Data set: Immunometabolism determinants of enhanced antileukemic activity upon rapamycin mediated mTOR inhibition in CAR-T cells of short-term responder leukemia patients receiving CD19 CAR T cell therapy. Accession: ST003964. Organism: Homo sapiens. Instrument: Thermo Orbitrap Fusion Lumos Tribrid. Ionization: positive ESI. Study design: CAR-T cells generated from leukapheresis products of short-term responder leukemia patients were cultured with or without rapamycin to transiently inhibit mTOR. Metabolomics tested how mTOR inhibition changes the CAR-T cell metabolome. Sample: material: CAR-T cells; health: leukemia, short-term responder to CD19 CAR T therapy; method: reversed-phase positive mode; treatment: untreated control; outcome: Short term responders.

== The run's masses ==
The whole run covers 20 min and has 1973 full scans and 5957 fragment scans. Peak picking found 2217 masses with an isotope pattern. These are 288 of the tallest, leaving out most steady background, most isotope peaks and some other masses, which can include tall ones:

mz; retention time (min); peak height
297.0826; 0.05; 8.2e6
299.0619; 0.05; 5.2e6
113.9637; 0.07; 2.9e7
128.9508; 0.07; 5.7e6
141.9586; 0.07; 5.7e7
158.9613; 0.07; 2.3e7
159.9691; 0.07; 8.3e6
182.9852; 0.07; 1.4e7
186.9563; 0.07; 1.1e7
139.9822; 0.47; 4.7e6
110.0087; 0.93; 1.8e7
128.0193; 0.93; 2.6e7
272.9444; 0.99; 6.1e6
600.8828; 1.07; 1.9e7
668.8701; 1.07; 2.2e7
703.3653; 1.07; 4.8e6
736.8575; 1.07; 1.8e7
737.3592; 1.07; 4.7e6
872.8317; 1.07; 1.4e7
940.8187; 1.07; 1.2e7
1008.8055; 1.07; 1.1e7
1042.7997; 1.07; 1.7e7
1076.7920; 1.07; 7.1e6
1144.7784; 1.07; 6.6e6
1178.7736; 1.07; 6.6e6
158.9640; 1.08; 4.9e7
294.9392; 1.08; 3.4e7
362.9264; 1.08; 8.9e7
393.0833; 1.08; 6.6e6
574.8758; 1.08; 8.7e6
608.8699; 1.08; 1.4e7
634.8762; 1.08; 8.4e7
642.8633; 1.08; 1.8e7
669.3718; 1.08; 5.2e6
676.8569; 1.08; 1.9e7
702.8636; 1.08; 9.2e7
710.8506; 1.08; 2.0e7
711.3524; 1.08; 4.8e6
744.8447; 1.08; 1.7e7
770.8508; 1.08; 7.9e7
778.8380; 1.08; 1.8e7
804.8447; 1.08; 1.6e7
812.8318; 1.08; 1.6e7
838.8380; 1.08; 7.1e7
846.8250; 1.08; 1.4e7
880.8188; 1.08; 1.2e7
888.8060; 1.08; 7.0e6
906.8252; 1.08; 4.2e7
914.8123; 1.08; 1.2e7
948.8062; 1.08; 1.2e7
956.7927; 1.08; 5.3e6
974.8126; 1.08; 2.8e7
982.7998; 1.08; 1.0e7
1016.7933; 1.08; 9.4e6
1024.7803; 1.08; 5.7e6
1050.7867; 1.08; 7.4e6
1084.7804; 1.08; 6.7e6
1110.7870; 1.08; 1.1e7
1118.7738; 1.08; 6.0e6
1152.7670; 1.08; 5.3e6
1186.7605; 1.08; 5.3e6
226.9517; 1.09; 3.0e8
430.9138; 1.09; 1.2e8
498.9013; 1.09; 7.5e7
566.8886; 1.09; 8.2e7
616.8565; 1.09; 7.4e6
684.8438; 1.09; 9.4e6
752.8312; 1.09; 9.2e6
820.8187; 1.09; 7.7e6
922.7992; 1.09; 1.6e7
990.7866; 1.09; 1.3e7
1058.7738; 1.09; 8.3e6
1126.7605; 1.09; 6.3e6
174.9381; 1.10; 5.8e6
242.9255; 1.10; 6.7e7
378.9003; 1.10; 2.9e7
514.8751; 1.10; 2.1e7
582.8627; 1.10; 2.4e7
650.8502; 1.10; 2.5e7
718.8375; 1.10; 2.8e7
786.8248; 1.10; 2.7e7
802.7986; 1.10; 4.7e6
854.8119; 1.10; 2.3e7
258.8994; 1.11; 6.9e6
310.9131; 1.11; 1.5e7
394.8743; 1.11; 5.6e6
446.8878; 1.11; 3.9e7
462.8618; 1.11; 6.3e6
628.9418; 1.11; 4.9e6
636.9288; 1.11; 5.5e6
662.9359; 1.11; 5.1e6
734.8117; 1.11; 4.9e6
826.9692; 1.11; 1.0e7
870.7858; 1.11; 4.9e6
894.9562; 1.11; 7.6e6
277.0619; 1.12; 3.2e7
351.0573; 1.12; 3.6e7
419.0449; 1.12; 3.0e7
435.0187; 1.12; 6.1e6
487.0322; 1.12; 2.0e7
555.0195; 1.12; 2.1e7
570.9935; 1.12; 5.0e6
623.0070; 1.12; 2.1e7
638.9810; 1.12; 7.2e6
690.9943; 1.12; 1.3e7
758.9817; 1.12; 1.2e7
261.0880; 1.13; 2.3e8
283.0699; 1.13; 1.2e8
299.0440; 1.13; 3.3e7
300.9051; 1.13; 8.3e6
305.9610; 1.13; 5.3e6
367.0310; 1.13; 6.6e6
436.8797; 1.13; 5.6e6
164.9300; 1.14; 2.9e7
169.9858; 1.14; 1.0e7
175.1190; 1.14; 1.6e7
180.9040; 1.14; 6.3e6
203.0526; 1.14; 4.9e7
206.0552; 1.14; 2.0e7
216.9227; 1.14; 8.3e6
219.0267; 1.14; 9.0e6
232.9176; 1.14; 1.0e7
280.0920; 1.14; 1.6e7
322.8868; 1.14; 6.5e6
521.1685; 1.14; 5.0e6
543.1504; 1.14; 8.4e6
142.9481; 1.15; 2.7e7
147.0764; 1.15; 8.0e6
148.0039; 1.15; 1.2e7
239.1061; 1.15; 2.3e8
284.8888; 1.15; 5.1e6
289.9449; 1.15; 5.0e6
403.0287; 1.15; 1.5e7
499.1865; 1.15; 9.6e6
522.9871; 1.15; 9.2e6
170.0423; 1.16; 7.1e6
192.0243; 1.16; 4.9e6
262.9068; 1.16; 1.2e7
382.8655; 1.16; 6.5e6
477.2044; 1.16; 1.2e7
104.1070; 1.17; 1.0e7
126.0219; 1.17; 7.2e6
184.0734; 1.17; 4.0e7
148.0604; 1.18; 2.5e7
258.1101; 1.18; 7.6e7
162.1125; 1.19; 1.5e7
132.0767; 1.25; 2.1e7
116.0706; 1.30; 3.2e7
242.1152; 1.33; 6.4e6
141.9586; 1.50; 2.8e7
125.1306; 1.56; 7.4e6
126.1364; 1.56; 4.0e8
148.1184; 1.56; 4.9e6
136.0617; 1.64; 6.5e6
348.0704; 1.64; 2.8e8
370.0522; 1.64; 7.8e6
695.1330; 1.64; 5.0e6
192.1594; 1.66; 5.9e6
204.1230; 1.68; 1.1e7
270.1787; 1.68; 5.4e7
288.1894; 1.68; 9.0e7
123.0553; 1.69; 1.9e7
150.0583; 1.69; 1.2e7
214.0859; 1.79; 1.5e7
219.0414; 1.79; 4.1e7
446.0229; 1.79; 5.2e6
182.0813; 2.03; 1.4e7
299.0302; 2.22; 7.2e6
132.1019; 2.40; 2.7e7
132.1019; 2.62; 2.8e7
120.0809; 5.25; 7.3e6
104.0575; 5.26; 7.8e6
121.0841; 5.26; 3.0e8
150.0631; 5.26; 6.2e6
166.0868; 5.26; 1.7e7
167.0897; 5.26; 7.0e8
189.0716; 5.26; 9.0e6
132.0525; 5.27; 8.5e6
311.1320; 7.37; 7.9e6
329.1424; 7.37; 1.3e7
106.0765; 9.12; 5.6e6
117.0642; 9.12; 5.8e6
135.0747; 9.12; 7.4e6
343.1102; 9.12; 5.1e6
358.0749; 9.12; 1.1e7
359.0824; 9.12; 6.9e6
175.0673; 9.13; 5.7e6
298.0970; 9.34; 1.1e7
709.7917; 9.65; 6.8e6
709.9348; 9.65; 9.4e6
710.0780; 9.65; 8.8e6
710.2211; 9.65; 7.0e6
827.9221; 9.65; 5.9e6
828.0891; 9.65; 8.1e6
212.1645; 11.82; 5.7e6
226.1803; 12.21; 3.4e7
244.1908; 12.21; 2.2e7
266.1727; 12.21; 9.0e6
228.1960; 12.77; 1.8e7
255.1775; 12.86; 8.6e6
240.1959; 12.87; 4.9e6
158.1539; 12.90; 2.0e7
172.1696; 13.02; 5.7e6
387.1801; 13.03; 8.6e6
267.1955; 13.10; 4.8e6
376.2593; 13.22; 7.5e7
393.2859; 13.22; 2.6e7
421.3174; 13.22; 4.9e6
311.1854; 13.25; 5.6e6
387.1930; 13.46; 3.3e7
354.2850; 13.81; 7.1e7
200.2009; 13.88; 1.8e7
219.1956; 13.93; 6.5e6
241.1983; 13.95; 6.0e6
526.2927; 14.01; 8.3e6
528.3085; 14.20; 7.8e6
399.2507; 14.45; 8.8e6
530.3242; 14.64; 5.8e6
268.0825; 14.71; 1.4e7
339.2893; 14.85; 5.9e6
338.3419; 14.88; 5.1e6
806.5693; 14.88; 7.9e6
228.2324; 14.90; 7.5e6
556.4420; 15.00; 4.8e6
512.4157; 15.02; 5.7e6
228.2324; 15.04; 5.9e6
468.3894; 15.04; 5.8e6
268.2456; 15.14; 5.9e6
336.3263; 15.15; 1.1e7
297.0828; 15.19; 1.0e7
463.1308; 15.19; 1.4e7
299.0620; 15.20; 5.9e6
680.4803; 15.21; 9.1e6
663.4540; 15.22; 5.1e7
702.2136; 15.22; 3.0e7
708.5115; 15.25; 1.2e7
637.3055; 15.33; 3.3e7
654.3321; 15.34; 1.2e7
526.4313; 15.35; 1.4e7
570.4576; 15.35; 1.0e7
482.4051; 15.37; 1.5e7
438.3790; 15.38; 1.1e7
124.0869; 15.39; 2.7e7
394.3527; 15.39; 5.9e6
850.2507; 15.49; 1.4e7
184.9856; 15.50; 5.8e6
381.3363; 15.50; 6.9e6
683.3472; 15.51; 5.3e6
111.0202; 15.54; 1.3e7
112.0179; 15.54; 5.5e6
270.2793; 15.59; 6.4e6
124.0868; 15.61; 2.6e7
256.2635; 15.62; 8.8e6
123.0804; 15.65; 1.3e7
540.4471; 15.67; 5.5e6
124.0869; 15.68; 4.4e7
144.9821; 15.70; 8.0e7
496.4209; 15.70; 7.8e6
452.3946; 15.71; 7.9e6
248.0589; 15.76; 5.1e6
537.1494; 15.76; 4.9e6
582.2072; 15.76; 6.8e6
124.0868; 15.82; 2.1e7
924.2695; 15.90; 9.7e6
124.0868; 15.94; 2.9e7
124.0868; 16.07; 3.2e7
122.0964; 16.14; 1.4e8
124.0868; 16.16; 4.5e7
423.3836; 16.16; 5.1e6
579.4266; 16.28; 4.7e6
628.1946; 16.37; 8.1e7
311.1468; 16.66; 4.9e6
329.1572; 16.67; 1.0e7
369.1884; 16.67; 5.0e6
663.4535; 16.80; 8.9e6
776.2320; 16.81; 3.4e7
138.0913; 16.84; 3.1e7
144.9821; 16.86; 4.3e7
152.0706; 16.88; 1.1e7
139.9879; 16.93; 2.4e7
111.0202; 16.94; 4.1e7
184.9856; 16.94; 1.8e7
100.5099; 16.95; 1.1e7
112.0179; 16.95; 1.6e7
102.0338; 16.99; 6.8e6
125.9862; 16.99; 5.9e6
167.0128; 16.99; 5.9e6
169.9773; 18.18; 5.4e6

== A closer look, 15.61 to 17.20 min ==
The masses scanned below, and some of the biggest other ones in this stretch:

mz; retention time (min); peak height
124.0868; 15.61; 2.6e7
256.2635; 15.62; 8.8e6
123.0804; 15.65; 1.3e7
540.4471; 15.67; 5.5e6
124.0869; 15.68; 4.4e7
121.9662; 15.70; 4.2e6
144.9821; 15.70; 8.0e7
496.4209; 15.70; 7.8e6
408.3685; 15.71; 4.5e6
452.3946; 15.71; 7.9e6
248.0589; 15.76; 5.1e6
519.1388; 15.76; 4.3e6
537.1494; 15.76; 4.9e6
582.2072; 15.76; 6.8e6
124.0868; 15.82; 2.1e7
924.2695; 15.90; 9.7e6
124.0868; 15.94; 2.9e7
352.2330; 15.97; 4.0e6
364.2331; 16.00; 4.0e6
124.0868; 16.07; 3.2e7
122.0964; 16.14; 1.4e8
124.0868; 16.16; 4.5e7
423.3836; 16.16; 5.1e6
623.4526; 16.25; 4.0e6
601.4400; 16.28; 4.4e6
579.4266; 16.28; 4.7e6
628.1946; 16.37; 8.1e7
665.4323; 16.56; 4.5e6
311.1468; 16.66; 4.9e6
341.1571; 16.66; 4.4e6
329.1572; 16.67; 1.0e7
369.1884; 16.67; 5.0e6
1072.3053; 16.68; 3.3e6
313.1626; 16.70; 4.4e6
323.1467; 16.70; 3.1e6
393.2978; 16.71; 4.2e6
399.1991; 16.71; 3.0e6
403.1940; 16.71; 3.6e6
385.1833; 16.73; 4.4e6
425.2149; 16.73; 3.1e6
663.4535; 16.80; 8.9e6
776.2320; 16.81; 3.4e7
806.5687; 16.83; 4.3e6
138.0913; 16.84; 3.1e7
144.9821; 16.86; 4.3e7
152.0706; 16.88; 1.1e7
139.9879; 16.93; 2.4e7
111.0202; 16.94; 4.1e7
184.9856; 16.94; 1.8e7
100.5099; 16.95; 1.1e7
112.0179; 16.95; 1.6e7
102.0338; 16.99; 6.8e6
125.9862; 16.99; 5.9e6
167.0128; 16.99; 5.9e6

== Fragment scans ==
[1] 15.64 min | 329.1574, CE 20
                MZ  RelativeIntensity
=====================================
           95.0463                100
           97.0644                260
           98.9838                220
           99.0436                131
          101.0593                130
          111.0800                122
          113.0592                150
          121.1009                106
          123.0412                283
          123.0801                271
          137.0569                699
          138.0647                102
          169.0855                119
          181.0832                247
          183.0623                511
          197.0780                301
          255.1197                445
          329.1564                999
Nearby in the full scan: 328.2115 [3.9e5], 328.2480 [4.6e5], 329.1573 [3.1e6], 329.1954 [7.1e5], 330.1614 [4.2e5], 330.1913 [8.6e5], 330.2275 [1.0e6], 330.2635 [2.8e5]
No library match. Candidate ion formulas, none certain: C14H26NaO7+ 0.18. Small ions: 169.0855 C9H13O3+, 123.0801 C8H11O+, 121.1009 C9H13+, 113.0592 C6H9O2+, 111.0800 C7H11O+, 101.0593 C5H9O2+, 99.0436 C5H7O2+, 97.0644 C6H9O+.

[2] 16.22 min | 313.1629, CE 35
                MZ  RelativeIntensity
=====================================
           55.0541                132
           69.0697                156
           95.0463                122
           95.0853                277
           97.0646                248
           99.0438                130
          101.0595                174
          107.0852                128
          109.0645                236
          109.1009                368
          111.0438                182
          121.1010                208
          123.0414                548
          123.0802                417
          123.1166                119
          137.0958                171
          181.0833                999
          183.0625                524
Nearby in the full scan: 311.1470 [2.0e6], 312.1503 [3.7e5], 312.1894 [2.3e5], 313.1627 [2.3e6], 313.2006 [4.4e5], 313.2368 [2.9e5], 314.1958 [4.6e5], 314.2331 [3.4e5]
Ion C14H26NaO6+, likely [M+Na]+ of C14H26O6; structure open. Estimated probability 0.77.
Annotated peaks:
  55.0541 C4H7+
  69.0697 C5H9+
  95.0463 C4H8NaO+
  95.0853 C7H11+
  97.0646 C6H9O+
  99.0438 C5H7O2+
  101.0595 C5H9O2+
  107.0852 C8H11+
  109.0645 C7H9O+
  109.1009 C8H13+
  111.0438 C6H7O2+
  121.1010 C9H13+
  123.0414 C5H8NaO2+
  123.0802 C8H11O+
  123.1166 C9H15+
  137.0958 C9H13O+
  181.0833 C8H14NaO3+
  183.0625 C7H12NaO4+

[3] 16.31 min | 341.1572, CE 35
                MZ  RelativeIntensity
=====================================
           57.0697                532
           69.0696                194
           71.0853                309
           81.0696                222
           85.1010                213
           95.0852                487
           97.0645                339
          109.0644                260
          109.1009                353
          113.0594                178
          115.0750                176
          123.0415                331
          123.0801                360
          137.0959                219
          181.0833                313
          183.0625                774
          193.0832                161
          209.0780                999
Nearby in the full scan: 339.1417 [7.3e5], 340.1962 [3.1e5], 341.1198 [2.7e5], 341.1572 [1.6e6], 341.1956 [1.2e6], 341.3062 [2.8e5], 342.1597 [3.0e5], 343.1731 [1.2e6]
Ion C15H26NaO7+, likely [M+Na]+ of C15H26O7; structure open. A better scan would help confirm this. Estimated probability 0.72. The spectrum may be mixed.
Annotated peaks:
  57.0697 C4H9+
  69.0696 C5H9+
  71.0853 C5H11+
  81.0696 C6H9+
  85.1010 C6H13+
  95.0852 C7H11+
  97.0645 C6H9O+
  109.0644 C7H9O+
  109.1009 C8H13+
  113.0594 C6H9O2+
  115.0750 C6H11O2+
  123.0415 C5H8NaO2+
  123.0801 C8H11O+
  137.0959 C9H13O+
  181.0833 C8H14NaO3+
  183.0625 C7H12NaO4+
  193.0832 C9H14NaO3+
  209.0780 C9H14NaO4+

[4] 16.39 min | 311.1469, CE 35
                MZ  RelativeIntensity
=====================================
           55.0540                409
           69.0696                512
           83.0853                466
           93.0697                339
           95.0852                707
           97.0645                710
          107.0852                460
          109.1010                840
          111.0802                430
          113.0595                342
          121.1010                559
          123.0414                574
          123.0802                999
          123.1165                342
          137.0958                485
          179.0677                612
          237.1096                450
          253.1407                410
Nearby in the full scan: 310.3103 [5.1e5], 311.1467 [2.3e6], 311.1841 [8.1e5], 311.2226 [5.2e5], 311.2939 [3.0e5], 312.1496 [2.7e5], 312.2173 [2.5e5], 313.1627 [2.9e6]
Ion formula probably C14H24NaO6+. A better scan would help confirm this. Estimated probability 0.75.
Annotated peaks:
  55.0540 C4H7+
  69.0696 C5H9+
  83.0853 C6H11+
  93.0697 C7H9+
  95.0852 C7H11+
  97.0645 C6H9O+
  107.0852 C8H11+
  109.1010 C8H13+
  111.0802 C7H11O+
  113.0595 C6H9O2+
  121.1010 C9H13+
  123.0414 C5H8NaO2+
  123.0802 C8H11O+
  123.1165 C9H15+
  137.0958 C9H13O+
  179.0677 C8H12NaO3+
  237.1096 C11H18NaO4+ (C3H6O2 lost)
  253.1407 C12H22NaO4+ (C2H2O2 lost)

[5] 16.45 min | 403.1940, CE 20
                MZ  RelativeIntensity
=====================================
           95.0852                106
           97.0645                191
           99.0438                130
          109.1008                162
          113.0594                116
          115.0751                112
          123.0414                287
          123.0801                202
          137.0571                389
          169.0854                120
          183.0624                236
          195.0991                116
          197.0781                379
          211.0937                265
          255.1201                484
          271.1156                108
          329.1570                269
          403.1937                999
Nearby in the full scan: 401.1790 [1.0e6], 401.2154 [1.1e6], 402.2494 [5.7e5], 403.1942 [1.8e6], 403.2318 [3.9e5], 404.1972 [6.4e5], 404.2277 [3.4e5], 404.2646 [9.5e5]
Ion formula probably C17H32NaO9+. Estimated probability 0.64.
Annotated peaks:
  95.0852 C7H11+
  97.0645 C6H9O+
  99.0438 C5H7O2+
  109.1008 C8H13+
  113.0594 C6H9O2+
  115.0751 C6H11O2+
  123.0414 C5H8NaO2+
  123.0801 C8H11O+
  137.0571 C6H10NaO2+
  169.0854 C9H13O3+
  183.0624 C7H12NaO4+
  195.0991 C9H16NaO3+
  197.0781 C8H14NaO4+
  211.0937 C9H16NaO4+
  255.1201 C11H20NaO5+
  271.1156 C11H20NaO6+
  329.1570 C14H26NaO7+ (C3H6O2 lost)
  403.1937 precursor

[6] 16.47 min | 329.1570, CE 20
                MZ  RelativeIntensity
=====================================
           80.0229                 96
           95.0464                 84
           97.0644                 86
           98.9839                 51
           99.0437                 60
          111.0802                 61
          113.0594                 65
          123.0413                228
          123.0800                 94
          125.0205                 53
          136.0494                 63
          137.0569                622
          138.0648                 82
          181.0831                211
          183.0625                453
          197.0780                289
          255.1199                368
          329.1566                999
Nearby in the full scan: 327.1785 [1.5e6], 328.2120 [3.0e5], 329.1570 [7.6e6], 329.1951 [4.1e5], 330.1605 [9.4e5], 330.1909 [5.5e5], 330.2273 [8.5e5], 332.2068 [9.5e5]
Ion formula probably C14H26NaO7+. This ion alone may not settle the call. Estimated probability 0.84.
Annotated peaks:
  95.0464 C4H8NaO+
  97.0644 C6H9O+
  99.0437 C5H7O2+
  111.0802 C7H11O+
  113.0594 C6H9O2+
  123.0413 C5H8NaO2+
  123.0800 C8H11O+
  125.0205 C4H6NaO3+
  137.0569 C6H10NaO2+
  181.0831 C8H14NaO3+
  183.0625 C7H12NaO4+
  197.0780 C8H14NaO4+
  255.1199 C11H20NaO5+ (C3H6O2 lost)
  329.1566 precursor

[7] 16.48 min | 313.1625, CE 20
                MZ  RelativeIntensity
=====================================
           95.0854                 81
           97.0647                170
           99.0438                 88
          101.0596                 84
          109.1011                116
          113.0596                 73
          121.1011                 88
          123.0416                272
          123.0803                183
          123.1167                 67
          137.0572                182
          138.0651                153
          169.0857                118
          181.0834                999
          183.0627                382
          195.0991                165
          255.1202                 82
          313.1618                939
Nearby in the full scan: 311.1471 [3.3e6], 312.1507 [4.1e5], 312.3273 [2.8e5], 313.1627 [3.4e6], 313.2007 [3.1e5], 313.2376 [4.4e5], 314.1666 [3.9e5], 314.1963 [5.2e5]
Ion C14H26NaO6+, likely [M+Na]+ of C14H26O6; structure open. Estimated probability 0.78.
Annotated peaks:
  95.0854 C7H11+
  97.0647 C6H9O+
  99.0438 C5H7O2+
  101.0596 C5H9O2+
  109.1011 C8H13+
  113.0596 C6H9O2+
  121.1011 C9H13+
  123.0416 C5H8NaO2+
  123.0803 C8H11O+
  123.1167 C9H15+
  137.0572 C6H10NaO2+
  169.0857 C9H13O3+
  181.0834 C8H14NaO3+
  183.0627 C7H12NaO4+
  195.0991 C9H16NaO3+
  255.1202 C11H20NaO5+ (C3H6O lost)
  313.1618 precursor

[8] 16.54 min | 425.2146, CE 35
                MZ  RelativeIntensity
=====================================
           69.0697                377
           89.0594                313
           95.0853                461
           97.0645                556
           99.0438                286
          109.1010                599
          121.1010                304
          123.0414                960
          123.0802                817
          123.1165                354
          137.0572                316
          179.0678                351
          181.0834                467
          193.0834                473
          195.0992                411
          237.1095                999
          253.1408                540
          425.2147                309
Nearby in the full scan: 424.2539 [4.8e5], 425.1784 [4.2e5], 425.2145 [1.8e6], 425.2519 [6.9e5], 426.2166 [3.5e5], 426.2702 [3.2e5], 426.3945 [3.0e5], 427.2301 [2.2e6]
Ion formula probably C20H34NaO8+. Estimated probability 0.62.
Annotated peaks:
  69.0697 C5H9+
  89.0594 C4H9O2+
  95.0853 C7H11+
  97.0645 C6H9O+
  99.0438 C5H7O2+
  109.1010 C8H13+
  121.1010 C9H13+
  123.0414 C5H8NaO2+
  123.0802 C8H11O+
  123.1165 C9H15+
  137.0572 C6H10NaO2+
  179.0678 C8H12NaO3+
  181.0834 C8H14NaO3+
  193.0834 C9H14NaO3+
  195.0992 C9H16NaO3+
  237.1095 C11H18NaO4+
  253.1408 C12H22NaO4+
  425.2147 precursor

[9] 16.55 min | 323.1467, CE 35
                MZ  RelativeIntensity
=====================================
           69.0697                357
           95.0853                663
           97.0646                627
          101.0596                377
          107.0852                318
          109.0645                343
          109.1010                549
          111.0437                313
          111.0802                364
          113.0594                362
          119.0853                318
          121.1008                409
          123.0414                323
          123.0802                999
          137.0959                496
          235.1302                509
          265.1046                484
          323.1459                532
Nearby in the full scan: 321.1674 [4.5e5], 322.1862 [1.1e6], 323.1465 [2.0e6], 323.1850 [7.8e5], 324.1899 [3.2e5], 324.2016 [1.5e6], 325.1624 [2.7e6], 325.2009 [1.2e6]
Ion C15H24NaO6+, likely [M+Na]+ of C15H24O6; structure open. Estimated probability 0.73.
Annotated peaks:
  69.0697 C5H9+
  95.0853 C7H11+
  97.0646 C6H9O+
  101.0596 C5H9O2+
  107.0852 C8H11+
  109.0645 C7H9O+
  109.1010 C8H13+
  111.0437 C6H7O2+
  111.0802 C7H11O+
  113.0594 C6H9O2+
  119.0853 C9H11+
  121.1008 C9H13+
  123.0414 C5H8NaO2+
  123.0802 C8H11O+
  137.0959 C9H13O+
  235.1302 C12H20NaO3+ (C3H4O3 lost)
  265.1046 C12H18NaO5+ (C3H6O lost)
  323.1459 precursor

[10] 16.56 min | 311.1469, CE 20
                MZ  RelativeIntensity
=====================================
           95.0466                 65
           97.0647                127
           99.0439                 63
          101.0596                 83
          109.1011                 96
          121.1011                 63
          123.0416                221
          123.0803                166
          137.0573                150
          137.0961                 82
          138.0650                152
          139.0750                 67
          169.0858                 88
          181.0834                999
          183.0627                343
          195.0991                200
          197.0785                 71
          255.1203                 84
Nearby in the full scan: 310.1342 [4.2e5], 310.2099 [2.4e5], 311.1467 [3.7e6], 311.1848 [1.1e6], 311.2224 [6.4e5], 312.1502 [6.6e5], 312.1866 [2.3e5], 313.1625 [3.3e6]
Ion C14H24NaO6+, likely [M+Na]+ of C14H24O6; structure open. A better scan would help confirm this. Estimated probability 0.81.
Annotated peaks:
  95.0466 C4H8NaO+
  97.0647 C6H9O+
  99.0439 C5H7O2+
  101.0596 C5H9O2+
  109.1011 C8H13+
  121.1011 C9H13+
  123.0416 C5H8NaO2+
  123.0803 C8H11O+
  137.0573 C6H10NaO2+
  137.0961 C9H13O+
  139.0750 C8H11O2+
  169.0858 C9H13O3+
  181.0834 C8H14NaO3+
  183.0627 C7H12NaO4+
  195.0991 C9H16NaO3+
  197.0785 C8H14NaO4+
  255.1203 C11H20NaO5+ (C3H4O lost)

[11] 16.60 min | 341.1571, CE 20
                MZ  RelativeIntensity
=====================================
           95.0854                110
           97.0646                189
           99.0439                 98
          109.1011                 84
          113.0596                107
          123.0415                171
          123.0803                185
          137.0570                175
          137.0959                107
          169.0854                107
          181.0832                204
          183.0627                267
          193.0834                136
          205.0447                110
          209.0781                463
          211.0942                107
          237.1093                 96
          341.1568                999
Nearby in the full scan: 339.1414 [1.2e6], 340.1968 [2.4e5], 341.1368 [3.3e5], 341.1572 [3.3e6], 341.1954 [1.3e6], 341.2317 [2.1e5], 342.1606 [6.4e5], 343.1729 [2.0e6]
Ion C15H26NaO7+, likely [M+Na]+ of C15H26O7; structure open. Estimated probability 0.76.
Annotated peaks:
  95.0854 C7H11+
  97.0646 C6H9O+
  99.0439 C5H7O2+
  109.1011 C8H13+
  113.0596 C6H9O2+
  123.0415 C5H8NaO2+
  123.0803 C8H11O+
  137.0570 C6H10NaO2+
  137.0959 C9H13O+
  169.0854 C9H13O3+
  181.0832 C8H14NaO3+
  183.0627 C7H12NaO4+
  193.0834 C9H14NaO3+
  209.0781 C9H14NaO4+
  211.0942 C9H16NaO4+
  237.1093 C11H18NaO4+
  341.1568 precursor

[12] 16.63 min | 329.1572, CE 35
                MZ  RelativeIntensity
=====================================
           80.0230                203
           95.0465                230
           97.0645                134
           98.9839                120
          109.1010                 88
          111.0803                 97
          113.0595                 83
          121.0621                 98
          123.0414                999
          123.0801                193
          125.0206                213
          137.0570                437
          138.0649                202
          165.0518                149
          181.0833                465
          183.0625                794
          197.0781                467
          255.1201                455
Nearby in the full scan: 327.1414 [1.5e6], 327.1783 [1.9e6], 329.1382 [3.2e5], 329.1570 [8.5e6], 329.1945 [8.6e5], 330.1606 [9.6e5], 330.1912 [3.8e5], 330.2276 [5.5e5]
Ion formula probably C14H26NaO7+. This ion alone may not settle the call. Estimated probability 0.84.
Annotated peaks:
  95.0465 C4H8NaO+
  97.0645 C6H9O+
  109.1010 C8H13+
  111.0803 C7H11O+
  113.0595 C6H9O2+
  121.0621 C6H10NaO+
  123.0414 C5H8NaO2+
  123.0801 C8H11O+
  125.0206 C4H6NaO3+
  137.0570 C6H10NaO2+
  165.0518 C7H10NaO3+
  181.0833 C8H14NaO3+
  183.0625 C7H12NaO4+
  197.0781 C8H14NaO4+
  255.1201 C11H20NaO5+ (C3H6O2 lost)

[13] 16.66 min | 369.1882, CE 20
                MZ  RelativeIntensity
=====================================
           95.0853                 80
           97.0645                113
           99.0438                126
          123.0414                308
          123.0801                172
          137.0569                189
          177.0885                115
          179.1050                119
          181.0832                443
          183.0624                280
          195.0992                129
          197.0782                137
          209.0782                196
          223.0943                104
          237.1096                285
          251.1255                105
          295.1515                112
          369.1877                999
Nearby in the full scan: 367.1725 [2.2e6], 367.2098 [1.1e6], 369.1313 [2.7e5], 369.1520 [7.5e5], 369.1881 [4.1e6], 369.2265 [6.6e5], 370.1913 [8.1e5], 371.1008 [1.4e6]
Ion C17H30NaO7+, likely [M+Na]+ of C17H30O7; structure open. Estimated probability 0.87.
Annotated peaks:
  95.0853 C7H11+
  97.0645 C6H9O+
  99.0438 C5H7O2+
  123.0414 C5H8NaO2+
  123.0801 C8H11O+
  137.0569 C6H10NaO2+
  177.0885 C9H14NaO2+
  181.0832 C8H14NaO3+
  183.0624 C7H12NaO4+
  195.0992 C9H16NaO3+
  197.0782 C8H14NaO4+
  209.0782 C9H14NaO4+
  223.0943 C10H16NaO4+
  237.1096 C11H18NaO4+
  251.1255 C12H20NaO4+
  295.1515 C14H24NaO5+ (C3H6O2 lost)
  369.1877 precursor

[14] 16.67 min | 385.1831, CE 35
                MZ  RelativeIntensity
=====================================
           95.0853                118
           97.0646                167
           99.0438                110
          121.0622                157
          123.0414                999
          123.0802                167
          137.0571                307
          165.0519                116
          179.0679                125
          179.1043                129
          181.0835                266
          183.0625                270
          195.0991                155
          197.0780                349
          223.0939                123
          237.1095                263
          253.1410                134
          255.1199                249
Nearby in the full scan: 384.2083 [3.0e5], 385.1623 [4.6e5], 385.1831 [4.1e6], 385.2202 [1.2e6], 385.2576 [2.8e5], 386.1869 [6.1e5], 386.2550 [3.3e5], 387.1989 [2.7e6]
Ion formula probably C17H30NaO8+. Estimated probability 0.62.
Annotated peaks:
  95.0853 C7H11+
  97.0646 C6H9O+
  99.0438 C5H7O2+
  121.0622 C6H10NaO+
  123.0414 C5H8NaO2+
  123.0802 C8H11O+
  137.0571 C6H10NaO2+
  165.0519 C7H10NaO3+
  179.0679 C8H12NaO3+
  179.1043 C9H16NaO2+
  181.0835 C8H14NaO3+
  183.0625 C7H12NaO4+
  195.0991 C9H16NaO3+
  197.0780 C8H14NaO4+
  223.0939 C10H16NaO4+
  237.1095 C11H18NaO4+
  253.1410 C12H22NaO4+
  255.1199 C11H20NaO5+

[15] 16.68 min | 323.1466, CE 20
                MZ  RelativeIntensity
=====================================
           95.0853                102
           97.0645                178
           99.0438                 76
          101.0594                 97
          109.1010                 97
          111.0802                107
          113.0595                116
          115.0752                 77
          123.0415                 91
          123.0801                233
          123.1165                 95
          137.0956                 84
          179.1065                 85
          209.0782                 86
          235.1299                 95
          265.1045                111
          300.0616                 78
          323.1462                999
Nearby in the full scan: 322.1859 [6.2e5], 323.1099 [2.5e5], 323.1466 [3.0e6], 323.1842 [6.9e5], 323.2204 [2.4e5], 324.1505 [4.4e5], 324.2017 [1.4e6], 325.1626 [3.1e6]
Ion formula probably C15H24NaO6+. Estimated probability 0.70.
Annotated peaks:
  95.0853 C7H11+
  97.0645 C6H9O+
  99.0438 C5H7O2+
  101.0594 C5H9O2+
  109.1010 C8H13+
  111.0802 C7H11O+
  113.0595 C6H9O2+
  115.0752 C6H11O2+
  123.0415 C5H8NaO2+
  123.0801 C8H11O+
  123.1165 C9H15+
  137.0956 C9H13O+
  179.1065 C11H15O2+
  209.0782 C9H14NaO4+
  235.1299 C12H20NaO3+ (C3H4O3 lost)
  265.1045 C12H18NaO5+ (C3H6O lost)
  323.1462 precursor

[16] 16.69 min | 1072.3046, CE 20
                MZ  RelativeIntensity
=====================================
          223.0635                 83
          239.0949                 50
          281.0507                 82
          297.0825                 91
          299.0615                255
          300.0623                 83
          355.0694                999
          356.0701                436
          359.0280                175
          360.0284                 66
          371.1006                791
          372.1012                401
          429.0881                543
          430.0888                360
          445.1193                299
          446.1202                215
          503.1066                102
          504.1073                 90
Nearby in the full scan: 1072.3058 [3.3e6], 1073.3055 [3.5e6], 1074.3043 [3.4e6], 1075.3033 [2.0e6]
Likely siloxane background ion. Estimated probability 0.95.

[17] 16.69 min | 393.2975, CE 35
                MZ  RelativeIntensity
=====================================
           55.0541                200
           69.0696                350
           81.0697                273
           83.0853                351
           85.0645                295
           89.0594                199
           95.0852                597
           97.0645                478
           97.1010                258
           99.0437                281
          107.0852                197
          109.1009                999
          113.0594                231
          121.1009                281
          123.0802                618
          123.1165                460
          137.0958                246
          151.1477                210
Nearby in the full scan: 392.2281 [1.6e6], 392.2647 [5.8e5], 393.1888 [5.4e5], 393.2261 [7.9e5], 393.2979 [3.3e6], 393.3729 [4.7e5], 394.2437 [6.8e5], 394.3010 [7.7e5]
Ion formula probably C22H42NaO4+. This spectrum alone may not be enough to confirm it. Estimated probability 0.79.
Annotated peaks:
  55.0541 C4H7+
  69.0696 C5H9+
  81.0697 C6H9+
  83.0853 C6H11+
  85.0645 C5H9O+
  95.0852 C7H11+
  97.0645 C6H9O+
  97.1010 C7H13+
  99.0437 C5H7O2+
  107.0852 C8H11+
  109.1009 C8H13+
  113.0594 C6H9O2+
  121.1009 C9H13+
  123.0802 C8H11O+
  123.1165 C9H15+
  137.0958 C9H13O+
  151.1477 C11H19+
Ranked candidates for C22H42O4 [M+Na]+:
  Di(2-ethylhexyl) adipate, CCCCC(CC)COC(=O)CCCCC(=O)OCC(CC)CCCC 35%
  Dioctyl adipate, CCCCCCCCOC(=O)CCCCC(=O)OCCCCCCCC 17%
  bis(6-methylheptyl) hexanedioate, CC(C)CCCCCOC(=O)CCCCC(=O)OCCCCCC(C)C 5%
  other 43%

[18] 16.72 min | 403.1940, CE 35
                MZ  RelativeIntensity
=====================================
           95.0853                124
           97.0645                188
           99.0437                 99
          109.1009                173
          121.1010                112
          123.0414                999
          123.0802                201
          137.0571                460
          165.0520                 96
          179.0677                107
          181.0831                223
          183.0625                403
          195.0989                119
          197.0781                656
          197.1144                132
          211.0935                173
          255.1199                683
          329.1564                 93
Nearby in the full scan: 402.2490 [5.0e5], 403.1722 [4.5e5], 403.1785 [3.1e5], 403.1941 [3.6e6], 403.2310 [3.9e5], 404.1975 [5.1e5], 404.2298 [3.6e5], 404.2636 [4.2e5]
Ion formula probably C17H32NaO9+. Estimated probability 0.64.
Annotated peaks:
  95.0853 C7H11+
  97.0645 C6H9O+
  99.0437 C5H7O2+
  109.1009 C8H13+
  121.1010 C9H13+
  123.0414 C5H8NaO2+
  123.0802 C8H11O+
  137.0571 C6H10NaO2+
  165.0520 C7H10NaO3+
  179.0677 C8H12NaO3+
  181.0831 C8H14NaO3+
  183.0625 C7H12NaO4+
  195.0989 C9H16NaO3+
  197.0781 C8H14NaO4+
  197.1144 C9H18NaO3+
  211.0935 C9H16NaO4+
  255.1199 C11H20NaO5+
  329.1564 C14H26NaO7+ (C3H6O2 lost)

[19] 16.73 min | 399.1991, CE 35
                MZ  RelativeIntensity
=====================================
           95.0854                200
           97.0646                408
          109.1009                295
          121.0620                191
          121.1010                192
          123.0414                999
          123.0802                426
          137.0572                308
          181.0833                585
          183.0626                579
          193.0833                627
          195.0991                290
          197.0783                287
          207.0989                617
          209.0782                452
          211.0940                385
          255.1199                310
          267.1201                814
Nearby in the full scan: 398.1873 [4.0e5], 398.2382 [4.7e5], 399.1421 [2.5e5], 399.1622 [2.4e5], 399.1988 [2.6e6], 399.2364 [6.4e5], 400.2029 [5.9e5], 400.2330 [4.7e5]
Ion C18H32NaO8+, likely [M+Na]+ of C18H32O8; structure open. Estimated probability 0.86.
Annotated peaks:
  95.0854 C7H11+
  97.0646 C6H9O+
  109.1009 C8H13+
  121.0620 C6H10NaO+
  121.1010 C9H13+
  123.0414 C5H8NaO2+
  123.0802 C8H11O+
  137.0572 C6H10NaO2+
  181.0833 C8H14NaO3+
  183.0626 C7H12NaO4+
  193.0833 C9H14NaO3+
  195.0991 C9H16NaO3+
  197.0783 C8H14NaO4+
  207.0989 C10H16NaO3+
  209.0782 C9H14NaO4+
  211.0940 C9H16NaO4+
  255.1199 C11H20NaO5+
  267.1201 C12H20NaO5+

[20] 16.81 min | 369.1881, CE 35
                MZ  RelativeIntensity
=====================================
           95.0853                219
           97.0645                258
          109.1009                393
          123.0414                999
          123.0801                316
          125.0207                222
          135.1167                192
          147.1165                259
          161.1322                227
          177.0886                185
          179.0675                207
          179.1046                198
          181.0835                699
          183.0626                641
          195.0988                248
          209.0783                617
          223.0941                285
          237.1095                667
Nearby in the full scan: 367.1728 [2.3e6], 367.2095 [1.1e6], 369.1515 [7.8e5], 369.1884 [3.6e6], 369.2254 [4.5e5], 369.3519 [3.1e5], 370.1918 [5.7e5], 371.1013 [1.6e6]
Ion C17H30NaO7+, likely [M+Na]+ of C17H30O7; structure open. Estimated probability 0.88.
Annotated peaks:
  95.0853 C7H11+
  97.0645 C6H9O+
  109.1009 C8H13+
  123.0414 C5H8NaO2+
  123.0801 C8H11O+
  125.0207 C4H6NaO3+
  135.1167 C10H15+
  147.1165 C11H15+
  161.1322 C12H17+
  177.0886 C9H14NaO2+
  179.0675 C8H12NaO3+
  179.1046 C9H16NaO2+
  181.0835 C8H14NaO3+
  183.0626 C7H12NaO4+
  195.0988 C9H16NaO3+
  209.0783 C9H14NaO4+
  223.0941 C10H16NaO4+
  237.1095 C11H18NaO4+

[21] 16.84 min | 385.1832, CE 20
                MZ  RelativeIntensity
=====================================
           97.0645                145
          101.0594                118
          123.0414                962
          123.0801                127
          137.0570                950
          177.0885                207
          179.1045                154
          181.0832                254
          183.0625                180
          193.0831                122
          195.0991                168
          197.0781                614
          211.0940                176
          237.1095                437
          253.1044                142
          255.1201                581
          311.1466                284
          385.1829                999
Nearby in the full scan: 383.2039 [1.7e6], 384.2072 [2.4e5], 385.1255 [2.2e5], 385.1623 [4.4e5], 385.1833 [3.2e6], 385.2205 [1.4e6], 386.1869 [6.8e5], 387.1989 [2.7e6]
Ion formula probably C17H30NaO8+. Estimated probability 0.62.
Annotated peaks:
  97.0645 C6H9O+
  101.0594 C5H9O2+
  123.0414 C5H8NaO2+
  123.0801 C8H11O+
  137.0570 C6H10NaO2+
  177.0885 C9H14NaO2+
  179.1045 C9H16NaO2+
  181.0832 C8H14NaO3+
  183.0625 C7H12NaO4+
  193.0831 C9H14NaO3+
  195.0991 C9H16NaO3+
  197.0781 C8H14NaO4+
  211.0940 C9H16NaO4+
  237.1095 C11H18NaO4+
  253.1044 C11H18NaO5+
  255.1201 C11H20NaO5+
  311.1466 C14H24NaO6+ (C3H6O2 lost)
  385.1829 precursor

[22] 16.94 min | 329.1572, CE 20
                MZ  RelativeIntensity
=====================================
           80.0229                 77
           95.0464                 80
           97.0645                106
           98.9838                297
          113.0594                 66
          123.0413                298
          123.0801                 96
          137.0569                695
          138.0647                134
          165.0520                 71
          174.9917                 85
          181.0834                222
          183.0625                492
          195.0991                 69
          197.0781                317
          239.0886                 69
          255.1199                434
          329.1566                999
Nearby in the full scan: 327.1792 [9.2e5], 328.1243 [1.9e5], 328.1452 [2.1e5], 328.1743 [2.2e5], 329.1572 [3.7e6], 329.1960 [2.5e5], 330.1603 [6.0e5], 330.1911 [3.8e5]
Ion formula probably C14H26NaO7+. This ion alone may not settle the call. Estimated probability 0.82.
Annotated peaks:
  95.0464 C4H8NaO+
  97.0645 C6H9O+
  113.0594 C6H9O2+
  123.0413 C5H8NaO2+
  123.0801 C8H11O+
  137.0569 C6H10NaO2+
  165.0520 C7H10NaO3+
  181.0834 C8H14NaO3+
  183.0625 C7H12NaO4+
  195.0991 C9H16NaO3+
  197.0781 C8H14NaO4+
  239.0886 C10H16NaO5+ (C4H10O2 lost)
  255.1199 C11H20NaO5+ (C3H6O2 lost)
  329.1566 precursor

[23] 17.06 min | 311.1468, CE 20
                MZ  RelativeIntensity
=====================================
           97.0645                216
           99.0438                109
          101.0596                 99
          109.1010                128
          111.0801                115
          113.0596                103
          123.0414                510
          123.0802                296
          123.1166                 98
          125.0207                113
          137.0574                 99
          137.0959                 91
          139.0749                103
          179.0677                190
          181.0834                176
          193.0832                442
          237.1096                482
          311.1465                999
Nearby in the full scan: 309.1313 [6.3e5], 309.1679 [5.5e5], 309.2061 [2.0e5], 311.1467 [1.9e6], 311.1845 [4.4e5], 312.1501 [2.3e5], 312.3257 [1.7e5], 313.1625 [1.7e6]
Ion C14H24NaO6+, likely [M+Na]+ of C14H24O6; structure open. Estimated probability 0.81.
Annotated peaks:
  97.0645 C6H9O+
  99.0438 C5H7O2+
  101.0596 C5H9O2+
  109.1010 C8H13+
  111.0801 C7H11O+
  113.0596 C6H9O2+
  123.0414 C5H8NaO2+
  123.0802 C8H11O+
  123.1166 C9H15+
  125.0207 C4H6NaO3+
  137.0574 C6H10NaO2+
  137.0959 C9H13O+
  139.0749 C8H11O2+
  179.0677 C8H12NaO3+
  181.0834 C8H14NaO3+
  193.0832 C9H14NaO3+
  237.1096 C11H18NaO4+ (C3H6O2 lost)
  311.1465 precursor

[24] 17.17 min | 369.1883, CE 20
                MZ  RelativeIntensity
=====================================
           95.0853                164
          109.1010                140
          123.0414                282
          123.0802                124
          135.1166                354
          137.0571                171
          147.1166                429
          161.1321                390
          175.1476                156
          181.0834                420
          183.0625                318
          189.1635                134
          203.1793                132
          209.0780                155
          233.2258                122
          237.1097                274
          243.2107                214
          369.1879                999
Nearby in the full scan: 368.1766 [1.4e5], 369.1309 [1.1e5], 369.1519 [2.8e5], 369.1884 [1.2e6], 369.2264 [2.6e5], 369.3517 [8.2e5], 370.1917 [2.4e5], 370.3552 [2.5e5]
Ion C17H30NaO7+, likely [M+Na]+ of C17H30O7; structure open. A better scan would help confirm this. Estimated probability 0.83. The spectrum may be mixed.
Annotated peaks:
  95.0853 C7H11+
  109.1010 C8H13+
  123.0414 C5H8NaO2+
  123.0802 C8H11O+
  135.1166 C10H15+
  137.0571 C6H10NaO2+
  147.1166 C11H15+
  161.1321 C12H17+
  175.1476 C13H19+
  181.0834 C8H14NaO3+
  183.0625 C7H12NaO4+
  189.1635 C14H21+
  203.1793 C15H23+
  209.0780 C9H14NaO4+
  237.1097 C11H18NaO4+
  369.1879 precursor

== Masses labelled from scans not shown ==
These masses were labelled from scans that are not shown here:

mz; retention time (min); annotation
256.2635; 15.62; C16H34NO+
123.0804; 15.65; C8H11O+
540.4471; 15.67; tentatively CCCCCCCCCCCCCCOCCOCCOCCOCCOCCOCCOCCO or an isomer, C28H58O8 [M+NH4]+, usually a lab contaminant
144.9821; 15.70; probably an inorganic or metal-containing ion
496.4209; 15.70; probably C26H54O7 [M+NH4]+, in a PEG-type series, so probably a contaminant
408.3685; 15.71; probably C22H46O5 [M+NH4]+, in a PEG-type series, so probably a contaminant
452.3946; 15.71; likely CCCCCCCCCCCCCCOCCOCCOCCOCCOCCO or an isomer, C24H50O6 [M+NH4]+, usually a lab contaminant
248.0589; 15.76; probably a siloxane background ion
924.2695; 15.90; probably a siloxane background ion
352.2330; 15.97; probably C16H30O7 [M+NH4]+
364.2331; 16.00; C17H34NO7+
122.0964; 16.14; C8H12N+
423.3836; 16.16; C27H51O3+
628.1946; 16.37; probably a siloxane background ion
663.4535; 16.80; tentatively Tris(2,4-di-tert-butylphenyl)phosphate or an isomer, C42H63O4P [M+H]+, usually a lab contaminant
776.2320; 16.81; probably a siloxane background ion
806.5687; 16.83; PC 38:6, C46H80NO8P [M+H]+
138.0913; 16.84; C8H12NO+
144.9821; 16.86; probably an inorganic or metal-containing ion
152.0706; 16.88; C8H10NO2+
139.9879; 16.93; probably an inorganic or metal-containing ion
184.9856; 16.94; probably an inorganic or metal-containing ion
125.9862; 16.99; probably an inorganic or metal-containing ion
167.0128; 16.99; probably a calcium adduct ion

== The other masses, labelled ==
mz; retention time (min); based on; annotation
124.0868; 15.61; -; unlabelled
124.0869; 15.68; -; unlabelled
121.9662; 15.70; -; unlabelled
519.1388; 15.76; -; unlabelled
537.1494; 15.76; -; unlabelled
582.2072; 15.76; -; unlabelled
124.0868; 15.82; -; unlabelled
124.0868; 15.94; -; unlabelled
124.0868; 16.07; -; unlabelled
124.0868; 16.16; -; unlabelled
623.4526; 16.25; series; likely a PEG-type polymer or detergent, one of a series with steps of C2H4O
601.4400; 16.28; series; likely a PEG-type polymer or detergent, one of a series with steps of C2H4O
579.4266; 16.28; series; likely a PEG-type polymer or detergent, one of a series with steps of C2H4O
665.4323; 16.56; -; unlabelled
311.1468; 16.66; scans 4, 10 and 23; probably C14H24O6 [M+Na]+, in a PEG-type series, so probably a contaminant
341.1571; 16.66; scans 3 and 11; probably C15H26O7 [M+Na]+ (the spectrum may be mixed)
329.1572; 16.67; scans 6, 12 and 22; tentatively C14H26NaO7+
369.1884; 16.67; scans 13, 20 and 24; probably C17H30O7 [M+Na]+
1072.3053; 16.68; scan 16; probably a siloxane background ion
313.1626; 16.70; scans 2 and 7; probably C14H26O6 [M+Na]+
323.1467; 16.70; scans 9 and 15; probably C15H24O6 [M+Na]+, in a PEG-type series, so probably a contaminant
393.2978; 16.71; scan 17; tentatively C22H42NaO4+
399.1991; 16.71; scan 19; probably C18H32O8 [M+Na]+, in a PEG-type series, so probably a contaminant
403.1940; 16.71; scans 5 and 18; tentatively C17H32NaO9+
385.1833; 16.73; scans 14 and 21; tentatively C17H30NaO8+
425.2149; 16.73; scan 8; tentatively C20H34NaO8+, in a PEG-type series, so probably a contaminant
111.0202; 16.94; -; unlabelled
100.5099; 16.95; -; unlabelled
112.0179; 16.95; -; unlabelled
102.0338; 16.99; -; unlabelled